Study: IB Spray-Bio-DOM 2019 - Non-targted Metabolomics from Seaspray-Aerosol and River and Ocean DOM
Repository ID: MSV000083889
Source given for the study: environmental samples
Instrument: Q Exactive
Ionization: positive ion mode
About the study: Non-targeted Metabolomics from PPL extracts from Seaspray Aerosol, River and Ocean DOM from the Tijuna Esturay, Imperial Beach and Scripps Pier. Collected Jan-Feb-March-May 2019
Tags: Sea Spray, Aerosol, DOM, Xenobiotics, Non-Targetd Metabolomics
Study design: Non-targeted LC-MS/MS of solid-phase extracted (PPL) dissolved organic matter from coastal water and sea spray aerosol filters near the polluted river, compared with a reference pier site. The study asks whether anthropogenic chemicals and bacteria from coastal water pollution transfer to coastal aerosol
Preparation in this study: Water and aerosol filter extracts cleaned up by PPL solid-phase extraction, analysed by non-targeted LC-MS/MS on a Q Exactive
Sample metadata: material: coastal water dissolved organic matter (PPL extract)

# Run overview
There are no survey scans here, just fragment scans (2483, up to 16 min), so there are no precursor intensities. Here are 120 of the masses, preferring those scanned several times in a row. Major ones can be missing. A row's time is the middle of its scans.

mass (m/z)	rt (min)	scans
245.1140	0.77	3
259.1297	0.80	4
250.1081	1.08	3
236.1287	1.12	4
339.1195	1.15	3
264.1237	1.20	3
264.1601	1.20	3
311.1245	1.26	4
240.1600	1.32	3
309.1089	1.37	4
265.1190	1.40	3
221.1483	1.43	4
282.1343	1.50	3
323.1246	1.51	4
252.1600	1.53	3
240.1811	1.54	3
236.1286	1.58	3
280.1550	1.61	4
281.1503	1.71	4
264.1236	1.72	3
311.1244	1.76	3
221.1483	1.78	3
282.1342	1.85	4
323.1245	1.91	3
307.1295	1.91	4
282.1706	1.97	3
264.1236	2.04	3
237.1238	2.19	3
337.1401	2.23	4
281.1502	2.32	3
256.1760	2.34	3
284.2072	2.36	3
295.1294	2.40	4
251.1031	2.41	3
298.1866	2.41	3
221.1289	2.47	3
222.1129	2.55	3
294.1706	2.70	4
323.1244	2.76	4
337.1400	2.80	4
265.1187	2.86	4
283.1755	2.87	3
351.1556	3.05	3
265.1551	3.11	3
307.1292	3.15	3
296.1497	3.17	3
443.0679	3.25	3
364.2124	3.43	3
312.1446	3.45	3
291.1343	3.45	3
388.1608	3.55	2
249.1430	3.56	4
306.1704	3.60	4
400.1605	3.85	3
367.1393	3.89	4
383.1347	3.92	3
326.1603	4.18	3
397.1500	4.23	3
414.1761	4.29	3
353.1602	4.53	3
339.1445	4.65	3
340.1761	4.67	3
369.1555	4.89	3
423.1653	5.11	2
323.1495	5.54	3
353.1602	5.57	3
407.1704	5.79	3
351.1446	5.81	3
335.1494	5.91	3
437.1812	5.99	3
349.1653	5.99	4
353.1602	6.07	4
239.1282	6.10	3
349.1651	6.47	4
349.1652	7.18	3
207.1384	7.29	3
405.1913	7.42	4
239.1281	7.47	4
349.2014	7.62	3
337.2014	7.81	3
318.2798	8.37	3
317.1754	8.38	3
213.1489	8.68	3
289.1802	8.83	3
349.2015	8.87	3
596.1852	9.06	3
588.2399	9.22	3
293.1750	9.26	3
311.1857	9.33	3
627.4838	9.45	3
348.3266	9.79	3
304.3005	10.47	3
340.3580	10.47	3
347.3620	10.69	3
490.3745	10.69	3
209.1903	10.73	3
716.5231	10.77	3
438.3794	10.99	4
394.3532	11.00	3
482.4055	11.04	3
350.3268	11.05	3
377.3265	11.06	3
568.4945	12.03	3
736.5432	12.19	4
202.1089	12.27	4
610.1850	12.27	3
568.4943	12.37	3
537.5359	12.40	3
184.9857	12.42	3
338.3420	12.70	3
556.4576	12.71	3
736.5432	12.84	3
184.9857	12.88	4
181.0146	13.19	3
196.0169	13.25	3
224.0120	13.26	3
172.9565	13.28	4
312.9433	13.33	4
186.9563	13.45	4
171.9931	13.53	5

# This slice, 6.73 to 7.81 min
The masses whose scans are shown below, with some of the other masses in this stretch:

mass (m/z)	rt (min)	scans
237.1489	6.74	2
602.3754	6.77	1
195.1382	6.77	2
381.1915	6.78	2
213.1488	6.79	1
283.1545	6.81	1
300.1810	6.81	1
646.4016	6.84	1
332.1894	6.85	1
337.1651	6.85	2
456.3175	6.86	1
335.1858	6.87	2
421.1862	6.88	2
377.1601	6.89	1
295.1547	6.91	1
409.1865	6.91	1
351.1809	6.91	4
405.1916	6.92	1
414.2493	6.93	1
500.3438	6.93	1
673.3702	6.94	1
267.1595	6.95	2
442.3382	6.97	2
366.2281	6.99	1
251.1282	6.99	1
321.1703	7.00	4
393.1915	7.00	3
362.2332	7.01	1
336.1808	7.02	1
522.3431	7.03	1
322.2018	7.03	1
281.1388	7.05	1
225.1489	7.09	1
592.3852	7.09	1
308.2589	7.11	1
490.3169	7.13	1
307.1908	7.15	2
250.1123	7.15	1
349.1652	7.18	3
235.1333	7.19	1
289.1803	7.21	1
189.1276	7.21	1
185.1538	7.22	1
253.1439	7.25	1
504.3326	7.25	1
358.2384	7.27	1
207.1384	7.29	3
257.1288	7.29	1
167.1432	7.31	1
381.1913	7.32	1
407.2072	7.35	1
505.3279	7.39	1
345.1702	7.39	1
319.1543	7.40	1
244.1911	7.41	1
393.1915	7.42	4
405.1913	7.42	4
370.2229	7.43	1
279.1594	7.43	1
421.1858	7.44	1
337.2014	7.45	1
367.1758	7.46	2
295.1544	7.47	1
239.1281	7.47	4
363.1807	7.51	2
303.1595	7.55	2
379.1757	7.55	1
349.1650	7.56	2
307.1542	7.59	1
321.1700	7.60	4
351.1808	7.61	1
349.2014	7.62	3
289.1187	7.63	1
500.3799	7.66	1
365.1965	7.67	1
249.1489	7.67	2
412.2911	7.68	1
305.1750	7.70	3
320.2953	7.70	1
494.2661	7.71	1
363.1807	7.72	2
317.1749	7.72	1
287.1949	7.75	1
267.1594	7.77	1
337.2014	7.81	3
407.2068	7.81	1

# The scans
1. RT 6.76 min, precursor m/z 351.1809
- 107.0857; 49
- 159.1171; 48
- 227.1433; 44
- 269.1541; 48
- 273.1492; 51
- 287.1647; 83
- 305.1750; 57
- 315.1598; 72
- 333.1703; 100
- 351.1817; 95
Likely formula C19H26O6 ([M+H]+, ion C19H27O6+). Estimated probability 0.92.
Annotated peaks: 107.0857 C8H11+; 159.1171 C12H15+; 227.1433 C16H19O+; 269.1541 C18H21O2+; 273.1492 C17H21O3+ (C2H6O3 lost); 287.1647 C18H23O3+ (CH2O2 + H2O lost); 305.1750 C18H25O4+ (CH2O2 lost); 315.1598 C19H23O4+ (2 H2O lost); 333.1703 C19H25O5+ (H2O lost); 351.1817 C19H27O6+ (precursor)

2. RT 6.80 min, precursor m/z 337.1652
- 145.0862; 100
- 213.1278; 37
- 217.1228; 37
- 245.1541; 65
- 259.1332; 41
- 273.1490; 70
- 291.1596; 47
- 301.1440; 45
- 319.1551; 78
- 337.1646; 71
Likely formula C18H24O6 ([M+H]+, ion C18H25O6+). Estimated probability 0.96.
Annotated peaks: 145.0862 C7H13O3+; 213.1278 C15H17O+; 217.1228 C14H17O2+; 245.1541 C16H21O2+ (C2H4O4 lost); 259.1332 C16H19O3+ (C2H6O3 lost); 273.1490 C17H21O3+ (CH2O2 + H2O lost); 291.1596 C17H23O4+ (CH2O2 lost); 301.1440 C18H21O4+ (2 H2O lost); 319.1551 C18H23O5+ (H2O lost); 337.1646 C18H25O6+ (precursor)

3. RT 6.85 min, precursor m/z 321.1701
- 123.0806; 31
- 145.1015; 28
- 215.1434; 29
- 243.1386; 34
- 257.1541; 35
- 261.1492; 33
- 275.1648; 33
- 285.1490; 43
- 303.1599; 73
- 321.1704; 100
Composition C18H25O5+; not identified further. Estimated probability 1.00.
Annotated peaks: 123.0806 C8H11O+; 145.1015 C11H13+; 215.1434 C15H19O+; 243.1386 C16H19O2+ (C2H6O3 lost); 257.1541 C17H21O2+ (CH2O2 + H2O lost); 261.1492 C16H21O3+ (C2H4O2 lost); 275.1648 C17H23O3+ (CH2O2 lost); 285.1490 C18H21O3+ (2 H2O lost); 303.1599 C18H23O4+ (H2O lost); 321.1704 C18H25O5+ (precursor)

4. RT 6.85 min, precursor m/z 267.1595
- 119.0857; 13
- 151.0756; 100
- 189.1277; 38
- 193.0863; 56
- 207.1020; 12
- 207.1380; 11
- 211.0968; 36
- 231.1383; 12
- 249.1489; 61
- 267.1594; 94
Likely formula C15H22O4 ([M+H]+, ion C15H23O4+). Estimated probability 0.80.
Annotated peaks: 119.0857 C9H11+; 151.0756 C9H11O2+; 189.1277 C13H17O+ (C2H6O3 lost); 193.0863 C11H13O3+ (C4H10O lost); 207.1020 C12H15O3+ (C3H8O lost); 207.1380 C13H19O2+ (C2H4O2 lost); 211.0968 C11H15O4+ (C4H8 lost); 231.1383 C15H19O2+ (2 H2O lost); 249.1489 C15H21O3+ (H2O lost); 267.1594 C15H23O4+ (precursor)

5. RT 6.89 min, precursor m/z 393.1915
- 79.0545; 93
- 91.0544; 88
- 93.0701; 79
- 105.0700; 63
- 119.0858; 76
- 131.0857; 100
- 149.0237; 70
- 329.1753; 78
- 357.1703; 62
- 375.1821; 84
Likely formula C21H28O7 ([M+H]+, ion C21H29O7+). Estimated probability 0.86.
Annotated peaks: 79.0545 C6H7+; 91.0544 C7H7+; 93.0701 C7H9+; 105.0700 C8H9+; 119.0858 C9H11+; 131.0857 C10H11+; 149.0237 C8H5O3+; 329.1753 C20H25O4+ (CH2O2 + H2O lost); 357.1703 C21H25O5+ (2 H2O lost); 375.1821 C21H27O6+ (H2O lost)

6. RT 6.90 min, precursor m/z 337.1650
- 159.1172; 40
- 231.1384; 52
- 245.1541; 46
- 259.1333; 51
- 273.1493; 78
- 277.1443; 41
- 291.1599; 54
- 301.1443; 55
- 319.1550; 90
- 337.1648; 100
Likely formula C18H24O6 ([M+H]+, ion C18H25O6+). Estimated probability 0.93.
Annotated peaks: 159.1172 C12H15+; 231.1384 C15H19O2+; 245.1541 C16H21O2+ (C2H4O4 lost); 259.1333 C16H19O3+ (C2H6O3 lost); 273.1493 C17H21O3+ (CH2O2 + H2O lost); 277.1443 C16H21O4+ (C2H4O2 lost); 291.1599 C17H23O4+ (CH2O2 lost); 301.1443 C18H21O4+ (2 H2O lost); 319.1550 C18H23O5+ (H2O lost); 337.1648 C18H25O6+ (precursor)

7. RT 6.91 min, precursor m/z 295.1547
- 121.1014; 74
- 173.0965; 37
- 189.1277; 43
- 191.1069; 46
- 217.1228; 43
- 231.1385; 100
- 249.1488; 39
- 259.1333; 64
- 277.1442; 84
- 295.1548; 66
Likely formula C16H22O5 ([M+H]+, ion C16H23O5+). Estimated probability 0.95.
Annotated peaks: 121.1014 C9H13+; 173.0965 C12H13O+; 189.1277 C13H17O+; 191.1069 C12H15O2+; 217.1228 C14H17O2+ (C2H6O3 lost); 231.1385 C15H19O2+ (CH2O2 + H2O lost); 249.1488 C15H21O3+ (CH2O2 lost); 259.1333 C16H19O3+ (2 H2O lost); 277.1442 C16H21O4+ (H2O lost); 295.1548 C16H23O5+ (precursor)

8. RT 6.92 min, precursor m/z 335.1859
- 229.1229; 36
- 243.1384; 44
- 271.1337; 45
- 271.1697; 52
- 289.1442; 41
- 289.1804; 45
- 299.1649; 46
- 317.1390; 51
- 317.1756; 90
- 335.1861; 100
Composition C19H27O5+; not identified further. Estimated probability 1.00.
Annotated peaks: 229.1229 C15H17O2+; 243.1384 C16H19O2+ (C3H8O3 lost); 271.1337 C17H19O3+; 271.1697 C18H23O2+ (CH2O2 + H2O lost); 289.1442 C17H21O4+ (C2H6O lost); 289.1804 C18H25O3+ (CH2O2 lost); 299.1649 C19H23O3+ (2 H2O lost); 317.1756 C19H25O4+ (H2O lost); 335.1861 C19H27O5+ (precursor)

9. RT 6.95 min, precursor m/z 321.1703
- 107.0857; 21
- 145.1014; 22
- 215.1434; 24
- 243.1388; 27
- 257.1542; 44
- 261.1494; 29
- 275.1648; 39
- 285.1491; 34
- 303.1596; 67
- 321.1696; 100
Composition C18H25O5+; not identified further. Estimated probability 1.00.
Annotated peaks: 107.0857 C8H11+; 145.1014 C11H13+; 215.1434 C15H19O+; 243.1388 C16H19O2+ (C2H6O3 lost); 257.1542 C17H21O2+ (CH2O2 + H2O lost); 261.1494 C16H21O3+ (C2H4O2 lost); 275.1648 C17H23O3+ (CH2O2 lost); 285.1491 C18H21O3+ (2 H2O lost); 303.1596 C18H23O4+ (H2O lost); 321.1696 C18H25O5+ (precursor)

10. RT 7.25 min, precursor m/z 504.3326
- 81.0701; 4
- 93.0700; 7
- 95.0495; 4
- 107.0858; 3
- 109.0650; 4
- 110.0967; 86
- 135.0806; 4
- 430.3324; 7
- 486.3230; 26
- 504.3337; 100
Composition C29H46NO6+; not identified further. Estimated probability 1.00.
Annotated peaks: 81.0701 C6H9+; 93.0700 C7H9+; 95.0495 C6H7O+; 107.0858 C8H11+; 109.0650 C7H9O+; 110.0967 C7H12N+; 135.0806 C9H11O+; 430.3324 C27H44NO3+ (C2H2O3 lost); 486.3230 C29H44NO5+ (H2O lost); 504.3337 C29H46NO6+ (precursor)

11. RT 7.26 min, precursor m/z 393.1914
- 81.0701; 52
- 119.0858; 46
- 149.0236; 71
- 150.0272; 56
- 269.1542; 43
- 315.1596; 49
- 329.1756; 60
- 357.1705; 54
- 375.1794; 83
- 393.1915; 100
Likely formula C21H28O7 ([M+H]+, ion C21H29O7+). Estimated probability 0.84. Likely class: Prenol lipids.
Annotated peaks: 81.0701 C6H9+; 119.0858 C9H11+; 149.0236 C8H5O3+; 269.1542 C18H21O2+; 315.1596 C19H23O4+ (C2H6O3 lost); 329.1756 C20H25O4+ (CH2O2 + H2O lost); 357.1705 C21H25O5+ (2 H2O lost); 393.1915 C21H29O7+ (precursor)

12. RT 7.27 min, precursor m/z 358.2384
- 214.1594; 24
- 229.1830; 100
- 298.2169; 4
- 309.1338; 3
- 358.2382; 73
Ion formula probably C22H32NO3+. A better scan would help confirm this. Estimated probability 0.74.
Annotated peaks: 214.1594 C15H20N+; 229.1830 C16H23N+•; 358.2382 C22H32NO3+ (precursor)

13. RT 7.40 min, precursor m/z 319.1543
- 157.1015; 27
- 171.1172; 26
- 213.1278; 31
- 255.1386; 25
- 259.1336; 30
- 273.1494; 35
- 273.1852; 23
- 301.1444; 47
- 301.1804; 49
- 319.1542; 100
Composition C18H23O5+; not identified further. Estimated probability 1.00.
Annotated peaks: 157.1015 C12H13+; 171.1172 C13H15+; 213.1278 C15H17O+; 255.1386 C17H19O2+ (CH2O2 + H2O lost); 259.1336 C16H19O3+ (C2H4O2 lost); 273.1494 C17H21O3+ (CH2O2 lost); 301.1444 C18H21O4+ (H2O lost); 319.1542 C18H23O5+ (precursor)

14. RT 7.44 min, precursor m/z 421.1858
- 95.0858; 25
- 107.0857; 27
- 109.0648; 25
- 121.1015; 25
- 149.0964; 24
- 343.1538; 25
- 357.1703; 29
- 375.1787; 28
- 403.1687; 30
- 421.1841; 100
Likely formula C22H28O8 ([M+H]+, ion C22H29O8+). Estimated probability 0.88.
Annotated peaks: 95.0858 C7H11+; 107.0857 C8H11+; 109.0648 C7H9O+; 121.1015 C9H13+; 149.0964 C10H13O+; 343.1538 C20H23O5+ (C2H6O3 lost); 357.1703 C21H25O5+ (CH2O2 + H2O lost); 421.1841 C22H29O8+ (precursor)

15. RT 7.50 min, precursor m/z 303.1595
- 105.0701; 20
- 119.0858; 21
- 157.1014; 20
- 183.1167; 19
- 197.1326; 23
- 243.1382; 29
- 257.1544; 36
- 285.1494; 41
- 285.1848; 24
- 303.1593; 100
Composition C18H23O4+; not identified further. Estimated probability 1.00.
Annotated peaks: 105.0701 C8H9+; 119.0858 C9H11+; 157.1014 C12H13+; 183.1167 C14H15+; 197.1326 C15H17+; 243.1382 C16H19O2+ (C2H4O2 lost); 257.1544 C17H21O2+ (CH2O2 lost); 285.1494 C18H21O3+ (H2O lost); 303.1593 C18H23O4+ (precursor)

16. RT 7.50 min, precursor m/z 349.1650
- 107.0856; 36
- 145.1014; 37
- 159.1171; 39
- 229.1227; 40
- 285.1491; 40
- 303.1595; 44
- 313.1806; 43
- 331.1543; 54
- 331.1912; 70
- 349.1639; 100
Likely formula C19H24O6 ([M+H]+, ion C19H25O6+). Estimated probability 0.86.
Annotated peaks: 107.0856 C8H11+; 145.1014 C11H13+; 159.1171 C12H15+; 229.1227 C15H17O2+; 285.1491 C18H21O3+ (CH2O2 + H2O lost); 303.1595 C18H23O4+ (CH2O2 lost); 331.1543 C19H23O5+ (H2O lost); 349.1639 C19H25O6+ (precursor)

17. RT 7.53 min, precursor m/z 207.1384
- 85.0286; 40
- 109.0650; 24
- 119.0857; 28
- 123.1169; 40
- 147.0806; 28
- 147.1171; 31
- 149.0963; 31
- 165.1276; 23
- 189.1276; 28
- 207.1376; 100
Composition C13H19O2+; not identified further. Estimated probability 1.00.
Annotated peaks: 85.0286 C4H5O2+; 109.0650 C7H9O+ (C6H10O lost); 119.0857 C9H11+ (C4H8O2 lost); 123.1169 C9H15+ (C4H4O2 lost); 147.0806 C10H11O+ (C3H8O lost); 147.1171 C11H15+ (C2H4O2 lost); 149.0963 C10H13O+ (C3H6O lost); 165.1276 C11H17O+ (C2H2O lost); 189.1276 C13H17O+ (H2O lost); 207.1376 C13H19O2+ (precursor)

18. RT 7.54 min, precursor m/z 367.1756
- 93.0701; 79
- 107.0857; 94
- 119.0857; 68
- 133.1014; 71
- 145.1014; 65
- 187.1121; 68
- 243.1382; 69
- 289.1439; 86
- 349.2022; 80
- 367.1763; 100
Likely formula C19H26O7 ([M+H]+, ion C19H27O7+). Estimated probability 0.77.
Annotated peaks: 93.0701 C7H9+; 107.0857 C8H11+; 119.0857 C9H11+; 133.1014 C10H13+; 145.1014 C11H13+; 187.1121 C13H15O+; 243.1382 C16H19O2+; 289.1439 C17H21O4+ (C2H6O3 lost); 367.1763 C19H27O7+ (precursor)

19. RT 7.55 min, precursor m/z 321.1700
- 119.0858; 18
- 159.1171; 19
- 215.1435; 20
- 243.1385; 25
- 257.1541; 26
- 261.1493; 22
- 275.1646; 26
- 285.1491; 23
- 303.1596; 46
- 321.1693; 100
Likely formula C18H24O5 ([M+H]+, ion C18H25O5+). Estimated probability 0.89.
Annotated peaks: 119.0858 C9H11+; 159.1171 C12H15+; 215.1435 C15H19O+; 243.1385 C16H19O2+ (C2H6O3 lost); 257.1541 C17H21O2+ (CH2O2 + H2O lost); 261.1493 C16H21O3+ (C2H4O2 lost); 275.1646 C17H23O3+ (CH2O2 lost); 285.1491 C18H21O3+ (2 H2O lost); 303.1596 C18H23O4+ (H2O lost); 321.1693 C18H25O5+ (precursor)

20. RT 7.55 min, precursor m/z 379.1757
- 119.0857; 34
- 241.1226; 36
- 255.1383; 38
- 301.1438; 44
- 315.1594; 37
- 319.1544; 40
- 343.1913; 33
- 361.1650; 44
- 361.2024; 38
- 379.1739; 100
Likely formula C20H26O7 ([M+H]+, ion C20H27O7+). A better scan would help confirm this. Estimated probability 0.77.
Annotated peaks: 119.0857 C9H11+; 241.1226 C16H17O2+; 255.1383 C17H19O2+; 301.1438 C18H21O4+ (C2H6O3 lost); 315.1594 C19H23O4+ (CH2O2 + H2O lost); 319.1544 C18H23O5+ (C2H4O2 lost); 361.1650 C20H25O6+ (H2O lost); 379.1739 C20H27O7+ (precursor)

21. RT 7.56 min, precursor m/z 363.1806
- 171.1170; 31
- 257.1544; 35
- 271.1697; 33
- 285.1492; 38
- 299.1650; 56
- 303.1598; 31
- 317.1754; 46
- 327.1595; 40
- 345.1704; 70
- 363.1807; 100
Likely formula C20H26O6 ([M+H]+, ion C20H27O6+). Estimated probability 0.93.
Annotated peaks: 171.1170 C13H15+; 257.1544 C17H21O2+; 271.1697 C18H23O2+ (C2H4O4 lost); 285.1492 C18H21O3+ (C2H6O3 lost); 299.1650 C19H23O3+ (CH2O2 + H2O lost); 303.1598 C18H23O4+ (C2H4O2 lost); 317.1754 C19H25O4+ (CH2O2 lost); 327.1595 C20H23O4+ (2 H2O lost); 345.1704 C20H25O5+ (H2O lost); 363.1807 C20H27O6+ (precursor)

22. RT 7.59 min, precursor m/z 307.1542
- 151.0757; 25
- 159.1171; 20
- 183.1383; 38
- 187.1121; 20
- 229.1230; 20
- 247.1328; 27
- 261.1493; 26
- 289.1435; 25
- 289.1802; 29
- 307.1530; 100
Likely formula C17H22O5 ([M+H]+, ion C17H23O5+). Estimated probability 0.78.
Annotated peaks: 151.0757 C9H11O2+; 159.1171 C12H15+; 183.1383 C11H19O2+; 187.1121 C13H15O+; 229.1230 C15H17O2+ (C2H6O3 lost); 247.1328 C15H19O3+ (C2H4O2 lost); 261.1493 C16H21O3+ (CH2O2 lost); 289.1435 C17H21O4+ (H2O lost); 307.1530 C17H23O5+ (precursor)

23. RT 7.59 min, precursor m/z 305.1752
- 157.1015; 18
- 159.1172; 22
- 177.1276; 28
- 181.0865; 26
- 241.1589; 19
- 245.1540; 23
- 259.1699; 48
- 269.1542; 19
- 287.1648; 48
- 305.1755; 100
Composition C18H25O4+; not identified further. Estimated probability 1.00.
Annotated peaks: 157.1015 C12H13+; 159.1172 C12H15+; 177.1276 C12H17O+; 181.0865 C10H13O3+; 241.1589 C17H21O+ (CH2O2 + H2O lost); 245.1540 C16H21O2+ (C2H4O2 lost); 259.1699 C17H23O2+ (CH2O2 lost); 269.1542 C18H21O2+ (2 H2O lost); 287.1648 C18H23O3+ (H2O lost); 305.1755 C18H25O4+ (precursor)

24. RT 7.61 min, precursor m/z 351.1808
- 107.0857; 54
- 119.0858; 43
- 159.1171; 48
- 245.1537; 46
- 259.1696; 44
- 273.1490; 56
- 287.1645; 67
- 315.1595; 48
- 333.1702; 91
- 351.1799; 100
Likely formula C19H26O6 ([M+H]+, ion C19H27O6+). Estimated probability 0.89.
Annotated peaks: 107.0857 C8H11+; 119.0858 C9H11+; 159.1171 C12H15+; 245.1537 C16H21O2+; 259.1696 C17H23O2+ (C2H4O4 lost); 273.1490 C17H21O3+ (C2H6O3 lost); 287.1645 C18H23O3+ (CH2O2 + H2O lost); 315.1595 C19H23O4+ (2 H2O lost); 333.1702 C19H25O5+ (H2O lost); 351.1799 C19H27O6+ (precursor)

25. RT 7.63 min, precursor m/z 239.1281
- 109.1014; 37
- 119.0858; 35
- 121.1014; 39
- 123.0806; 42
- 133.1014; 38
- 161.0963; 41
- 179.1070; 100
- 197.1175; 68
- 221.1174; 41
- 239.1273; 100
Likely formula C13H18O4 ([M+H]+, ion C13H19O4+). Estimated probability 0.95.
Annotated peaks: 109.1014 C8H13+; 119.0858 C9H11+; 121.1014 C9H13+; 123.0806 C8H11O+; 133.1014 C10H13+; 161.0963 C11H13O+ (C2H6O3 lost); 179.1070 C11H15O2+ (C2H4O2 lost); 197.1175 C11H17O3+ (C2H2O lost); 221.1174 C13H17O3+ (H2O lost); 239.1273 C13H19O4+ (precursor)

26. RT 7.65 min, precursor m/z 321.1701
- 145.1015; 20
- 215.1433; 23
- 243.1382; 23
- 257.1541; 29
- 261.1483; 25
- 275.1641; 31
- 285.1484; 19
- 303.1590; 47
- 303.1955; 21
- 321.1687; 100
Likely formula C18H24O5 ([M+H]+, ion C18H25O5+). Estimated probability 0.89.
Annotated peaks: 145.1015 C11H13+; 215.1433 C15H19O+; 243.1382 C16H19O2+ (C2H6O3 lost); 257.1541 C17H21O2+ (CH2O2 + H2O lost); 261.1483 C16H21O3+ (C2H4O2 lost); 275.1641 C17H23O3+ (CH2O2 lost); 285.1484 C18H21O3+ (2 H2O lost); 303.1590 C18H23O4+ (H2O lost); 321.1687 C18H25O5+ (precursor)

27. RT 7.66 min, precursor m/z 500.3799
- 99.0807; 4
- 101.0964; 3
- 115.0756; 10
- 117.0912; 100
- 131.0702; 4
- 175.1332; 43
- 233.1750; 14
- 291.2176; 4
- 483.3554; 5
Likely PPG (8), CC(O)COC(C)COC(C)COC(C)COC(C)COC(C)COC(C)COC(C)CO (C24H50O9, [M+NH4]+). Estimated probability 0.75.
Annotated peaks: 99.0807 C6H11O+; 115.0756 C6H11O2+; 117.0912 C6H13O2+; 175.1332 C9H19O3+; 233.1750 C12H25O4+
Possible structures for C24H50O9 [M+NH4]+ (probability): PPG (8), CC(O)COC(C)COC(C)COC(C)COC(C)COC(C)COC(C)COC(C)CO 0.75; OCCCOCCCOCCCOCCCOCCCOCCCOCCCOCCCO 0.05; CC(O)COC(C)COC(C)COC(C)COCC(C)OCC(C)OCC(C)OCC(C)O 0.04; something else 0.16

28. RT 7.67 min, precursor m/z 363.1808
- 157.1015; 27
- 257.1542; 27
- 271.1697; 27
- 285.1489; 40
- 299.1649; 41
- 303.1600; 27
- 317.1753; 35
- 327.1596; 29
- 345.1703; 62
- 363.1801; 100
Likely formula C20H26O6 ([M+H]+, ion C20H27O6+). Estimated probability 0.92.
Annotated peaks: 157.1015 C12H13+; 257.1542 C17H21O2+; 271.1697 C18H23O2+ (C2H4O4 lost); 285.1489 C18H21O3+ (C2H6O3 lost); 299.1649 C19H23O3+ (CH2O2 + H2O lost); 303.1600 C18H23O4+ (C2H4O2 lost); 317.1753 C19H25O4+ (CH2O2 lost); 327.1596 C20H23O4+ (2 H2O lost); 345.1703 C20H25O5+ (H2O lost); 363.1801 C20H27O6+ (precursor)

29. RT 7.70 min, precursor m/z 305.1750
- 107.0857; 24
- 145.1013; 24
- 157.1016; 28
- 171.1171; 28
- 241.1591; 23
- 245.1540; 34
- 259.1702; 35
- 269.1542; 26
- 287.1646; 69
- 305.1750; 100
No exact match. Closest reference: parthenolide, C=C1C(=O)OC2C1CCC(C)=CCCC1(C)OC21 ([M+H]+ 249.1485), shifted by +56.0262 (+C3H4O). 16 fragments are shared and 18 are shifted. Ion C18H25O4+, neutral C18H24O4. The scaffold is a hypothesis.
Annotated peaks: 107.0857 C8H11+; 145.1013 C11H13+; 157.1016 C12H13+; 171.1171 C13H15+; 241.1591 C17H21O+ (CH2O2 + H2O lost); 245.1540 C16H21O2+ (C2H4O2 lost); 259.1702 C17H23O2+ (CH2O2 lost); 269.1542 C18H21O2+ (2 H2O lost); 287.1646 C18H23O3+ (H2O lost); 305.1750 C18H25O4+ (precursor)

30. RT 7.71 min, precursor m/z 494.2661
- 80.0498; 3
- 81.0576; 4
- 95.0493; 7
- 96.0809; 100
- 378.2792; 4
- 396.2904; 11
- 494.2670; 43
Tentative formulas, best first: C28H36N3O5+, score 0.66. The first would be C28H35N3O5 as [M+H]+. If C28H36N3O5+: assigned ions: 96.0809 C6H10N+, 95.0493 C6H7O+. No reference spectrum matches.

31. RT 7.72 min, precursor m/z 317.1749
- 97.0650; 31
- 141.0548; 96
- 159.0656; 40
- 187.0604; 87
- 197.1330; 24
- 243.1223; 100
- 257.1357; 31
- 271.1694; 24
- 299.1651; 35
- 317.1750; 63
Composition C19H25O4+; not identified further. Estimated probability 0.98.
Annotated peaks: 97.0650 C6H9O+; 141.0548 C7H9O3+; 159.0656 C7H11O4+; 197.1330 C15H17+; 271.1694 C18H23O2+ (CH2O2 lost); 299.1651 C19H23O3+ (H2O lost); 317.1750 C19H25O4+ (precursor)

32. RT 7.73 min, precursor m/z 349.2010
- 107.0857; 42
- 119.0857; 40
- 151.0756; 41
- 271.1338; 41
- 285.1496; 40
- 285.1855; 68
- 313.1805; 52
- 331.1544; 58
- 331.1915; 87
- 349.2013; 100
Likely formula C20H28O5 ([M+H]+, ion C20H29O5+). Estimated probability 0.90.
Annotated peaks: 107.0857 C8H11+; 119.0857 C9H11+; 151.0756 C9H11O2+; 271.1338 C17H19O3+; 285.1496 C18H21O3+; 285.1855 C19H25O2+ (CH2O2 + H2O lost); 313.1805 C20H25O3+ (2 H2O lost); 331.1915 C20H27O4+ (H2O lost); 349.2013 C20H29O5+ (precursor)

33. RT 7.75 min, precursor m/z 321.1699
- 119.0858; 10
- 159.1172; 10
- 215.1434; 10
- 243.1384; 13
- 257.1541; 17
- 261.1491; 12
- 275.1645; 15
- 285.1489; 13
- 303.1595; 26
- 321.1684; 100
Likely formula C18H24O5 ([M+H]+, ion C18H25O5+). Estimated probability 0.88.
Annotated peaks: 119.0858 C9H11+; 159.1172 C12H15+; 215.1434 C15H19O+; 243.1384 C16H19O2+ (C2H6O3 lost); 257.1541 C17H21O2+ (CH2O2 + H2O lost); 261.1491 C16H21O3+ (C2H4O2 lost); 275.1645 C17H23O3+ (CH2O2 lost); 285.1489 C18H21O3+ (2 H2O lost); 303.1595 C18H23O4+ (H2O lost); 321.1684 C18H25O5+ (precursor)

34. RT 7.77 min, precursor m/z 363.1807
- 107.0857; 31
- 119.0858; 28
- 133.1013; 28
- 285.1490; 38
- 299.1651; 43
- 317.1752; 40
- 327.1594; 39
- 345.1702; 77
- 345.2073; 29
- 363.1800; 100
Likely formula C20H26O6 ([M+H]+, ion C20H27O6+). Estimated probability 0.91.
Annotated peaks: 107.0857 C8H11+; 119.0858 C9H11+; 133.1013 C10H13+; 285.1490 C18H21O3+ (C2H6O3 lost); 299.1651 C19H23O3+ (CH2O2 + H2O lost); 317.1752 C19H25O4+ (CH2O2 lost); 327.1594 C20H23O4+ (2 H2O lost); 345.1702 C20H25O5+ (H2O lost); 363.1800 C20H27O6+ (precursor)

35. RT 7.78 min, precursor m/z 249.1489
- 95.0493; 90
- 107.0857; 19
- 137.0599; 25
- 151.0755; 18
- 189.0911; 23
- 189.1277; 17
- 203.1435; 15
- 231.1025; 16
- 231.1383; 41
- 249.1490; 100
Composition C15H21O3+; not identified further. Estimated probability 1.00.
Annotated peaks: 95.0493 C6H7O+; 107.0857 C8H11+; 137.0599 C8H9O2+; 151.0755 C9H11O2+ (C6H10O lost); 189.0911 C12H13O2+ (C3H8O lost); 189.1277 C13H17O+ (C2H4O2 lost); 203.1435 C14H19O+ (CH2O2 lost); 231.1383 C15H19O2+ (H2O lost); 249.1490 C15H21O3+ (precursor)

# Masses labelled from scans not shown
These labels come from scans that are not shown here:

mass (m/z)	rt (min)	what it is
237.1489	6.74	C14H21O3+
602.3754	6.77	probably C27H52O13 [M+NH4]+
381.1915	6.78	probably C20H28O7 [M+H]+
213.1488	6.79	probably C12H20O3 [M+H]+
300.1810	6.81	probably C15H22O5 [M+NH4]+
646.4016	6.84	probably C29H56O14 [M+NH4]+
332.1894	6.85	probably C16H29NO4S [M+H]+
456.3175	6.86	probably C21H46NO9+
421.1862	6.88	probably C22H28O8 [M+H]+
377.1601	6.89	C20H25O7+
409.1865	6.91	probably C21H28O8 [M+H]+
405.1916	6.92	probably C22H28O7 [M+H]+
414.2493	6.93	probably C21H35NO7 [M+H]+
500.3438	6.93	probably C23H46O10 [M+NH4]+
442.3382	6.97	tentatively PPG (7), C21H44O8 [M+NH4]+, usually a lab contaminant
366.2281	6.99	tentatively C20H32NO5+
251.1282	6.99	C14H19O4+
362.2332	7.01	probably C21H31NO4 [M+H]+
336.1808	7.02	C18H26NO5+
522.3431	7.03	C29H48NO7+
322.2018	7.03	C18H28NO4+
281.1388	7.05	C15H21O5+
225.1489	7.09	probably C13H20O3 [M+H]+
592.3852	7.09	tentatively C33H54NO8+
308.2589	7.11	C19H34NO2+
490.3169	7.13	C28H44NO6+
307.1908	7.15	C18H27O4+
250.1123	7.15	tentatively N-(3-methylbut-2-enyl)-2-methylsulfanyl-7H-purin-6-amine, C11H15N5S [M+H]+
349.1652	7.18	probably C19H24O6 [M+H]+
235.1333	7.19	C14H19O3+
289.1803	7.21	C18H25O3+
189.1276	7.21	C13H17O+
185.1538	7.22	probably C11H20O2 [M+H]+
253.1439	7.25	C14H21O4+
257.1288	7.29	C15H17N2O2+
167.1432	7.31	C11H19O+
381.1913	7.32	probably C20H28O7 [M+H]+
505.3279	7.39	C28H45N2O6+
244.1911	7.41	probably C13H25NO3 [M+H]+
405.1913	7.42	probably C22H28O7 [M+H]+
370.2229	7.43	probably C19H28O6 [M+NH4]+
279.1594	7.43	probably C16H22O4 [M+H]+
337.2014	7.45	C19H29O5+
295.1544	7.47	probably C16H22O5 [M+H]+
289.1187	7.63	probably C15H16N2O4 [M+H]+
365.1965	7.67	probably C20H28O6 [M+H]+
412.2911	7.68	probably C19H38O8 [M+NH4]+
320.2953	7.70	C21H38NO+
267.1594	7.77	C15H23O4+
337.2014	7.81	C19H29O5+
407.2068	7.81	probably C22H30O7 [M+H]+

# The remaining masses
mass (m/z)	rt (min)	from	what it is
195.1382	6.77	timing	probably [M+H-H2O]+ of the molecule that gives 213.1488 (C12H20O3)
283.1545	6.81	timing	probably [M+H]+ of the molecule that gives 300.1810 (C15H22O5)
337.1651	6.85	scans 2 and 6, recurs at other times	probably C18H24O6 [M+H]+ (perhaps background, or a peak's tail)
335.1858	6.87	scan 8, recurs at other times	C19H27O5+ (perhaps background, or a peak's tail)
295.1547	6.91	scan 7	probably C16H22O5 [M+H]+
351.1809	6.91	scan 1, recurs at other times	probably C19H26O6 [M+H]+ (perhaps background, or a peak's tail)
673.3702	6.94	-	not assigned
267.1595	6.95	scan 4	probably C15H22O4 [M+H]+
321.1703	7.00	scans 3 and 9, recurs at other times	C18H25O5+ (perhaps background, or a peak's tail)
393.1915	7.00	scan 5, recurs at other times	probably C21H28O7 [M+H]+ (perhaps background, or a peak's tail)
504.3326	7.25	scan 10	C29H46NO6+
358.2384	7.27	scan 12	tentatively C22H32NO3+
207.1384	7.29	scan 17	C13H19O2+
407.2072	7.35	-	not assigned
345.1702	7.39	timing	probably [M+H-2H2O]+ of the molecule that gives 381.1913 (C20H28O7)
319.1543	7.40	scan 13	C18H23O5+
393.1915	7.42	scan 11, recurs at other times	probably C21H28O7 [M+H]+ (perhaps background, or a peak's tail)
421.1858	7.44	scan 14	probably C22H28O8 [M+H]+
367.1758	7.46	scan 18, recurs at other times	probably C19H26O7 [M+H]+ (perhaps background, or a peak's tail)
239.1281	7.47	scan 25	probably C13H18O4 [M+H]+
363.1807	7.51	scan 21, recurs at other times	probably C20H26O6 [M+H]+ (perhaps background, or a peak's tail)
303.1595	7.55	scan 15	C18H23O4+
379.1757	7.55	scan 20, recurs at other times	probably C20H26O7 [M+H]+ (perhaps background, or a peak's tail)
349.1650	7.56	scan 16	probably C19H24O6 [M+H]+
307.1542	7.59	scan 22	probably C17H22O5 [M+H]+
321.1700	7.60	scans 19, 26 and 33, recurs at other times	probably C18H24O5 [M+H]+ (perhaps background, or a peak's tail)
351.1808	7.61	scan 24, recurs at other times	probably C19H26O6 [M+H]+ (perhaps background, or a peak's tail)
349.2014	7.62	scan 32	probably C20H28O5 [M+H]+
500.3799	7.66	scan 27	likely PPG (8), C24H50O9 [M+NH4]+, usually a lab contaminant
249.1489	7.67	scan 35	C15H21O3+
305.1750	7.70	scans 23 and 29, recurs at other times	probably C18H24O4 [M+H]+ (perhaps background, or a peak's tail)
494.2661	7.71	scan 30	not assigned
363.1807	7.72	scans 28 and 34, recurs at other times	probably C20H26O6 [M+H]+ (perhaps background, or a peak's tail)
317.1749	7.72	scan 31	C19H25O4+
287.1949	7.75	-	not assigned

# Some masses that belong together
- At 6.79 min, 2 masses probably come from one molecule, C12H20O3: 213.1488 [M+H]+ and 195.1382 [M+H-H2O]+.
- At 6.81 min, 2 masses probably come from one molecule, C15H22O5: 300.1810 [M+NH4]+ and 283.1545 [M+H]+.
- At 7.32 min, 2 masses probably come from one molecule, C20H28O7: 381.1913 [M+H]+ and 345.1702 [M+H-2H2O]+.